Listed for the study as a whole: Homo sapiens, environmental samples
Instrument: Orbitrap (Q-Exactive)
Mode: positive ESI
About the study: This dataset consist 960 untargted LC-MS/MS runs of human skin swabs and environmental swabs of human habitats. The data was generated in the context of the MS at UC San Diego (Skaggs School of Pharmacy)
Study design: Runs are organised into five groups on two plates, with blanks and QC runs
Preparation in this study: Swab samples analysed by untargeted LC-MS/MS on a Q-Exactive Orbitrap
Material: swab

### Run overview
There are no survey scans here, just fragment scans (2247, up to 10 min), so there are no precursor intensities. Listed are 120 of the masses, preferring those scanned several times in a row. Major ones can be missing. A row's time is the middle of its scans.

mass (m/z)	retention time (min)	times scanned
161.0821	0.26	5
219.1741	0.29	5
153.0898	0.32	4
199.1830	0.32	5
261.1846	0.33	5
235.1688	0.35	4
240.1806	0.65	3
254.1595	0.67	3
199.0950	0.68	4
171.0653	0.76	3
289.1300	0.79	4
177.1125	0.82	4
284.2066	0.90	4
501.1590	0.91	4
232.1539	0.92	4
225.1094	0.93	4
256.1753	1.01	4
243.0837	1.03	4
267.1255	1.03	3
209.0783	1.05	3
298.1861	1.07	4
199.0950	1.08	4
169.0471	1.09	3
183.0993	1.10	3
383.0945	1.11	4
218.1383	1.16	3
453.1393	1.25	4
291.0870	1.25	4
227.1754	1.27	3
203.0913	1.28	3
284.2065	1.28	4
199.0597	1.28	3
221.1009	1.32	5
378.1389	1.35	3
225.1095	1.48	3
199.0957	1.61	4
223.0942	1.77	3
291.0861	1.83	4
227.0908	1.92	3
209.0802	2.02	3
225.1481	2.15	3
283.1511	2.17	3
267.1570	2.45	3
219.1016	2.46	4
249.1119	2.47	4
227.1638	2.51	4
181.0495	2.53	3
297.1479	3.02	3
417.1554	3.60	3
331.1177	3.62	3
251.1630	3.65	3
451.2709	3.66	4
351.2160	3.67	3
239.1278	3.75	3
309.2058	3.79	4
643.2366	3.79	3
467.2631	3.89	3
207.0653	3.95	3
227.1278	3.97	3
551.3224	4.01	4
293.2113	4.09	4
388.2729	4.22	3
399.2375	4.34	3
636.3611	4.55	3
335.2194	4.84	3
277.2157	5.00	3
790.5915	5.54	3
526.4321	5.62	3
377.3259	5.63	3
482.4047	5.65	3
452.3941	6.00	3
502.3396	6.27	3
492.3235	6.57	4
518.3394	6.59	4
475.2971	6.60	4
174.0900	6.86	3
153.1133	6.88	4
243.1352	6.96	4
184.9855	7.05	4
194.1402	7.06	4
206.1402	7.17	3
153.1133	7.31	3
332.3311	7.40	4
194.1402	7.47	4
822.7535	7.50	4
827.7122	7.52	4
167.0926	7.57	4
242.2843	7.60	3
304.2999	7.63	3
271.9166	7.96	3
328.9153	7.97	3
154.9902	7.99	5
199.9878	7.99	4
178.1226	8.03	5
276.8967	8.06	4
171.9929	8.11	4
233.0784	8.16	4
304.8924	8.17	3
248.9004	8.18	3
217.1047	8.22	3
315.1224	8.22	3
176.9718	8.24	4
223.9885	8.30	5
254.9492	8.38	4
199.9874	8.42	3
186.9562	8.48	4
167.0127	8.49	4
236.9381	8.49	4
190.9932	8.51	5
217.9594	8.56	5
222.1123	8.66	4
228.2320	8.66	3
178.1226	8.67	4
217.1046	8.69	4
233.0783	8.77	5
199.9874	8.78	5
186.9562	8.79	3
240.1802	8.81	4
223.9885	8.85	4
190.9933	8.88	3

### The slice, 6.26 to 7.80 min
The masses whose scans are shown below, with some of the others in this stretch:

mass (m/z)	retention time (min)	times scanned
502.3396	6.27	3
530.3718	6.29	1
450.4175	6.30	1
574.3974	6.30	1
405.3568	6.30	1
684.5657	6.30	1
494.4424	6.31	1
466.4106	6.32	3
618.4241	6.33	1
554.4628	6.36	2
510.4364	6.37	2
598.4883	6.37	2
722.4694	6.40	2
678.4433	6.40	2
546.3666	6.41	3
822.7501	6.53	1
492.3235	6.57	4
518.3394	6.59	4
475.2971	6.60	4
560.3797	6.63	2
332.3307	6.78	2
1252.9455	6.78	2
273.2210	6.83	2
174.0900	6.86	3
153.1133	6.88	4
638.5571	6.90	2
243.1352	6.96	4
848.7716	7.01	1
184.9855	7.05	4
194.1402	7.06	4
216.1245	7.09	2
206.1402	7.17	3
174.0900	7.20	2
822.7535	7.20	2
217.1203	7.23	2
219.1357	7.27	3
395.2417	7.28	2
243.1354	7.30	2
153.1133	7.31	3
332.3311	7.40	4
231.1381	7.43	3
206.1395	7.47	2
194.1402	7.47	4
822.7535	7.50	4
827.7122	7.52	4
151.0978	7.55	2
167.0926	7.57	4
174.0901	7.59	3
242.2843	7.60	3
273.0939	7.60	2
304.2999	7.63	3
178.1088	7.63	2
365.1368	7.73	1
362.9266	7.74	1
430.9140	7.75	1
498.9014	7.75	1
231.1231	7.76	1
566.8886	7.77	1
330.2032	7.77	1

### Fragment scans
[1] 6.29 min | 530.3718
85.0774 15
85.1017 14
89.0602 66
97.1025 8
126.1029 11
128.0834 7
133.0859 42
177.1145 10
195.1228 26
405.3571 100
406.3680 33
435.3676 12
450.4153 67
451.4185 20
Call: Losses from the precursor: SO3 to 450.4153. Low-mass fragments fit 126.1029 C6H12N3+, 89.0602 C4H9O2+, 85.1017 C6H13+. No confident formula. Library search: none.

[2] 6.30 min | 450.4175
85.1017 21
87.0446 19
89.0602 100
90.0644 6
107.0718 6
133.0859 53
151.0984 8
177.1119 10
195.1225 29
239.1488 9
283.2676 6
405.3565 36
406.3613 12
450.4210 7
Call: Best ion formula, uncertain: C25H56NO5+. This scan alone may not settle the call. (p = 0.52).
Peak assignments: 85.1017 C6H13+; 87.0446 C4H7O2+; 195.1225 C8H19O5+; 405.3565 C23H49O5+ (loss of C2H7N); 450.4210 C25H56NO5+ precursor

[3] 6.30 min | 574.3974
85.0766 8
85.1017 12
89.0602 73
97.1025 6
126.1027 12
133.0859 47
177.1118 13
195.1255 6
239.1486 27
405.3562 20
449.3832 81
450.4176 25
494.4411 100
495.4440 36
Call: Losses from the precursor: SO3 to 494.4411. Low-mass fragments fit 126.1027 C6H12N3+, 89.0602 C4H9O2+, 85.1017 C6H13+, 85.0766 C4H9N2+. No confident formula. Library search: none.

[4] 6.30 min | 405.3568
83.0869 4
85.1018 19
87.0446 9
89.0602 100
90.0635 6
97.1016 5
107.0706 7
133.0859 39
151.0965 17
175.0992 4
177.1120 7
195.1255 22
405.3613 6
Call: [M+H]+ of C23H48O5; a weak lead is 2-[2-[2-(2-pentadecoxyethoxy)ethoxy]ethoxy]ethanol, CCCCCCCCCCCCCCCOCCOCCOCCOCCO or something close to it. (p = 0.69). Class: Organooxygen compounds.
Peak assignments: 85.1018 C6H13+; 87.0446 C4H7O2+; 97.1016 C7H13+; 107.0706 C4H11O3+; 151.0965 C6H15O4+; 405.3613 C23H49O5+ precursor

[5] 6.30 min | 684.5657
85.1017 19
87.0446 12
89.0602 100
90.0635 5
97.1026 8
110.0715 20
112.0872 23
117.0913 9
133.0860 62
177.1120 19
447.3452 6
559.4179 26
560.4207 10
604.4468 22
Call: C36H78NO10+; most likely C36H74O10 as [M+NH4]+. No structure assigned. (p = 0.78).
Candidates for C36H74O10 [M+NH4]+, with the chance of each: CCCCCCCCCCCCCCCCCCOCCOCCOCCOCCOCCOCCOCCOCCOCCO 0.44; something else 0.56
Peak assignments: 85.1017 C6H13+; 87.0446 C4H7O2+; 117.0913 C6H13O2+

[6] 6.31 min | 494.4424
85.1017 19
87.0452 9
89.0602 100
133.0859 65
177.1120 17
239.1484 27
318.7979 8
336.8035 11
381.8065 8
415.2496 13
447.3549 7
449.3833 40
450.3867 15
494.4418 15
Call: Best ion formula, uncertain: C27H60NO6+. This scan alone may not settle the call. (p = 0.56).
Candidates for C27H56O6 [M+NH4]+, with the chance of each: CCCCCCCCCCCCCCOCC(C)OCC(C)OCC(C)OCCOCCO 0.14; something else 0.86
Peak assignments: 85.1017 C6H13+; 239.1484 C10H23O6+; 449.3833 C25H53O6+ (loss of C2H7N); 494.4418 C27H60NO6+ precursor

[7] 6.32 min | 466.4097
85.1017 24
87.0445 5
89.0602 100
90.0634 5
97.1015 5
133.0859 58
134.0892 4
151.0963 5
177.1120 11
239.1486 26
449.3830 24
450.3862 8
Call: [M+NH4]+ of C25H52O6; a weak lead is CCCCCCCCCCCCCCCOCCOCCOCCOCCOCCO or something close to it. (p = 0.54). Class: Organooxygen compounds.
Peak assignments: 85.1017 C6H13+; 87.0445 C4H7O2+; 97.1015 C7H13+; 151.0963 C6H15O4+; 239.1486 C10H23O6+; 449.3830 C25H53O6+ (loss of NH3)

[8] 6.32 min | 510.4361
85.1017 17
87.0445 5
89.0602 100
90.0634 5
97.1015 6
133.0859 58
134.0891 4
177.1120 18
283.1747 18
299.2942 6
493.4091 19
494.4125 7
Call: [M+NH4]+ of C27H56O7; a weak lead is CCCCCCCCCCCCCCCOCCOCCOCCOCCOCCOCCO or something close to it. (p = 0.51).
Peak assignments: 85.1017 C6H13+; 87.0445 C4H7O2+; 97.1015 C7H13+; 283.1747 C12H27O7+; 493.4091 C27H57O7+ (loss of NH3)

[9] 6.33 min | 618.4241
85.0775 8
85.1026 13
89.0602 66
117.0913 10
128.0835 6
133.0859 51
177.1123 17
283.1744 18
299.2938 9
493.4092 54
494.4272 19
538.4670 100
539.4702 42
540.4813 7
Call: Losses from the precursor: SO3 to 538.4670. Low-mass fragments fit 117.0913 C6H13O2+, 89.0602 C4H9O2+. No confident formula. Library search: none.

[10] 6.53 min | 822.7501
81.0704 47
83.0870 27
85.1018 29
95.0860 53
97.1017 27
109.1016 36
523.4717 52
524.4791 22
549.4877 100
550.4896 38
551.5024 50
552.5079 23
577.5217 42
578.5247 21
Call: Level 3: TG 48:1 | C51H96O6 | [M+NH4]+.
Peak assignments: 81.0704 C6H9+; 85.1018 C6H13+; 95.0860 C7H11+; 97.1017 C7H13+; 109.1016 C8H13+; 523.4717 C33H63O4+; 549.4877 C35H65O4+; 551.5024 C35H67O4+; 577.5217 C37H69O4+

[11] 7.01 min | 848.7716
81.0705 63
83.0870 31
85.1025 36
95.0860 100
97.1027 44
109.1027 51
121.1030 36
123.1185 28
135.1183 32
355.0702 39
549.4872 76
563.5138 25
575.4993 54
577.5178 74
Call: Composition C53H102NO6+; not identified further. This scan alone may not settle the call.

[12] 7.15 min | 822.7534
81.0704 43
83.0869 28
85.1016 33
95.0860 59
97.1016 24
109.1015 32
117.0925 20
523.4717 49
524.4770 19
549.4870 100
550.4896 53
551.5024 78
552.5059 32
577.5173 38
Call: triacylglycerol; TG 48:1; C51H96O6; [M+NH4]+.
Peak assignments: 81.0704 C6H9+; 85.1016 C6H13+; 95.0860 C7H11+; 97.1016 C7H13+; 109.1015 C8H13+; 523.4717 C33H63O4+; 549.4870 C35H65O4+; 551.5024 C35H67O4+; 577.5173 C37H69O4+

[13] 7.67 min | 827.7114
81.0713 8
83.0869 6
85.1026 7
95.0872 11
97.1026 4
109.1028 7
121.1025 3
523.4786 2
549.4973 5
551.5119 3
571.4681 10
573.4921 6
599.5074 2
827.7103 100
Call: Best ion formula, uncertain: C53H95O6+. Another ion of the same compound would help confirm this.

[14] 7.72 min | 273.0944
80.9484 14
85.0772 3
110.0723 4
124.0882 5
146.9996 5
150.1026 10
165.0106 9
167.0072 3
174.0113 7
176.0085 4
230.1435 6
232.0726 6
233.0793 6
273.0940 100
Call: Low-mass fragments fit 150.1026 C8H12N3+. No confident formula. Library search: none.

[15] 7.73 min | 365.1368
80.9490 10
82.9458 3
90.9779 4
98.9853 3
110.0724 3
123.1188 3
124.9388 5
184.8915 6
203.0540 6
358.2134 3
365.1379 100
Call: Best ion formula, uncertain: C20H22NaO5+. This scan alone may not settle the call.

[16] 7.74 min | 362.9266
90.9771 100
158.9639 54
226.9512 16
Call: Likely salt cluster ion. (p = 0.94)

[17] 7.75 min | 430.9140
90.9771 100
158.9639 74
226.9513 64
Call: Likely salt cluster ion. (p = 0.84)

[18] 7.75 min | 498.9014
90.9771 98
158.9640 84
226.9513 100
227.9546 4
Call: Likely salt cluster ion. (p = 0.96)

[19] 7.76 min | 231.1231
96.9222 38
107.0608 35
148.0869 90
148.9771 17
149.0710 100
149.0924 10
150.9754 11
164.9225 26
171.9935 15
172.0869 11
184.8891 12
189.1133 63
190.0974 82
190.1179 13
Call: Losses from the precursor: C2H2O to 189.1133. Candidate ion formulas, none certain: C12H15N4O+, score 0.84. If right, neutral C12H14N4O, [M+H]+. If C12H15N4O+: assigned product ions: 190.0974 C10H12N3O+, 189.1133 C10H13N4+, 172.0869 C10H10N3+, 149.0710 C8H9N2O+, 148.0869 C8H10N3+, 107.0608 C6H7N2+. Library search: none.

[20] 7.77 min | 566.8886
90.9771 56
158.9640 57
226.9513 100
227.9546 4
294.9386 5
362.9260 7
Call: Likely salt cluster ion. (p = 0.80)

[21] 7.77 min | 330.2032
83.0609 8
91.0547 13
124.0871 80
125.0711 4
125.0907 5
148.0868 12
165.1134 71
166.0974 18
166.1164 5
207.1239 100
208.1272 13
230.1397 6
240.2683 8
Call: Low-mass fragments fit 166.0974 C8H12N3O+, 124.0871 C6H10N3+, 91.0547 C7H7+, 83.0609 C4H7N2+. No confident formula. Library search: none.

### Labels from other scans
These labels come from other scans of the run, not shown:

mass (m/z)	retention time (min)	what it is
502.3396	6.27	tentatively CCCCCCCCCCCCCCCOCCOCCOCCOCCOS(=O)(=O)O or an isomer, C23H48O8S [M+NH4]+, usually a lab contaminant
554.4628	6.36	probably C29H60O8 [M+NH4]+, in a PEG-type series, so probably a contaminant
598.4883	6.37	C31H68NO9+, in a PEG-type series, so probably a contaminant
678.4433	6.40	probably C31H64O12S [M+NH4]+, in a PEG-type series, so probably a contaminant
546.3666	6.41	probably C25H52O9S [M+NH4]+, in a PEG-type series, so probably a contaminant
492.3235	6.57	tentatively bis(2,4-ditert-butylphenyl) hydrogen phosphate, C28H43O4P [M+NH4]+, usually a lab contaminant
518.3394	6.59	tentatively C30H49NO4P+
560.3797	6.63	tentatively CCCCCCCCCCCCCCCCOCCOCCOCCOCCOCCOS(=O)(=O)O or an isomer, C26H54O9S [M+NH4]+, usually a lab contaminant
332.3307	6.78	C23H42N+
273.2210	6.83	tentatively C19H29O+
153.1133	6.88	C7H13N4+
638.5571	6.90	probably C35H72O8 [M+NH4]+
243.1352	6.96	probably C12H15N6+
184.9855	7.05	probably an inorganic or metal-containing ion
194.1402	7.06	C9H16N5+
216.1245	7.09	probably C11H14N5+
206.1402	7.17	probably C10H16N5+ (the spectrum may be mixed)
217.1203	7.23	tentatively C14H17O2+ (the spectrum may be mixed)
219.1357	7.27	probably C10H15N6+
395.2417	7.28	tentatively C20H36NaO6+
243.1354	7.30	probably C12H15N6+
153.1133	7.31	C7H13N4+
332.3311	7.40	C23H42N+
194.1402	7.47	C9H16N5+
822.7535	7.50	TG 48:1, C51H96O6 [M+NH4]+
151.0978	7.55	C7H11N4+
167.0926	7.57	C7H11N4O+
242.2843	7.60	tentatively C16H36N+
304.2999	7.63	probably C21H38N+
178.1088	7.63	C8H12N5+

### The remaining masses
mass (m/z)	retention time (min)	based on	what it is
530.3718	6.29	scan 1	no label
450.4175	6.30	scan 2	tentatively C25H56NO5+
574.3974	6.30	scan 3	no label
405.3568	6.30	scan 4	tentatively 2-[2-[2-(2-pentadecoxyethoxy)ethoxy]ethoxy]ethanol or an isomer, C23H48O5 [M+H]+, usually a lab contaminant
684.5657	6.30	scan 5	probably C36H74O10 [M+NH4]+
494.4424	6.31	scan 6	tentatively C27H60NO6+
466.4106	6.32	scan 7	tentatively CCCCCCCCCCCCCCCOCCOCCOCCOCCOCCO or an isomer, C25H52O6 [M+NH4]+, usually a lab contaminant
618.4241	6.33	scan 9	no label
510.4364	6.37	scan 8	tentatively CCCCCCCCCCCCCCCOCCOCCOCCOCCOCCOCCO or an isomer, C27H56O7 [M+NH4]+, usually a lab contaminant
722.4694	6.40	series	likely a PEG-type polymer or detergent, in a series 44.026 Da apart in neutral mass
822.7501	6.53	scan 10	TG 48:1, C51H96O6 [M+NH4]+
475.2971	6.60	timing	probably [M+H]+ of the molecule that gives 492.3235 (C28H43O4P), usually a lab contaminant
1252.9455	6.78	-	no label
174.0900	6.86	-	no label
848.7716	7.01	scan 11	probably C53H102NO6+
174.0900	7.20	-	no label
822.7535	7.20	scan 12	TG 48:1, C51H96O6 [M+NH4]+
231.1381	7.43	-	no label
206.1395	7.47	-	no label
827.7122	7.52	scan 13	tentatively C53H95O6+
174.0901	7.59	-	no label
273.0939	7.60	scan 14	no label
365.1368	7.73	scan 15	tentatively C20H22NaO5+
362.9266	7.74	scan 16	probably a salt cluster ion
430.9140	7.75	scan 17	probably a salt cluster ion
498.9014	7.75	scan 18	probably a salt cluster ion
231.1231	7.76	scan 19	no label
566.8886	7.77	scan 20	probably a salt cluster ion
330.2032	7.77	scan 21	no label

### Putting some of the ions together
- At 6.57 min, 2 masses probably come from one molecule, tentatively bis(2,4-ditert-butylphenyl) hydrogen phosphate (C28H43O4P), usually a lab contaminant: 492.3235 [M+NH4]+ and 475.2971 [M+H]+.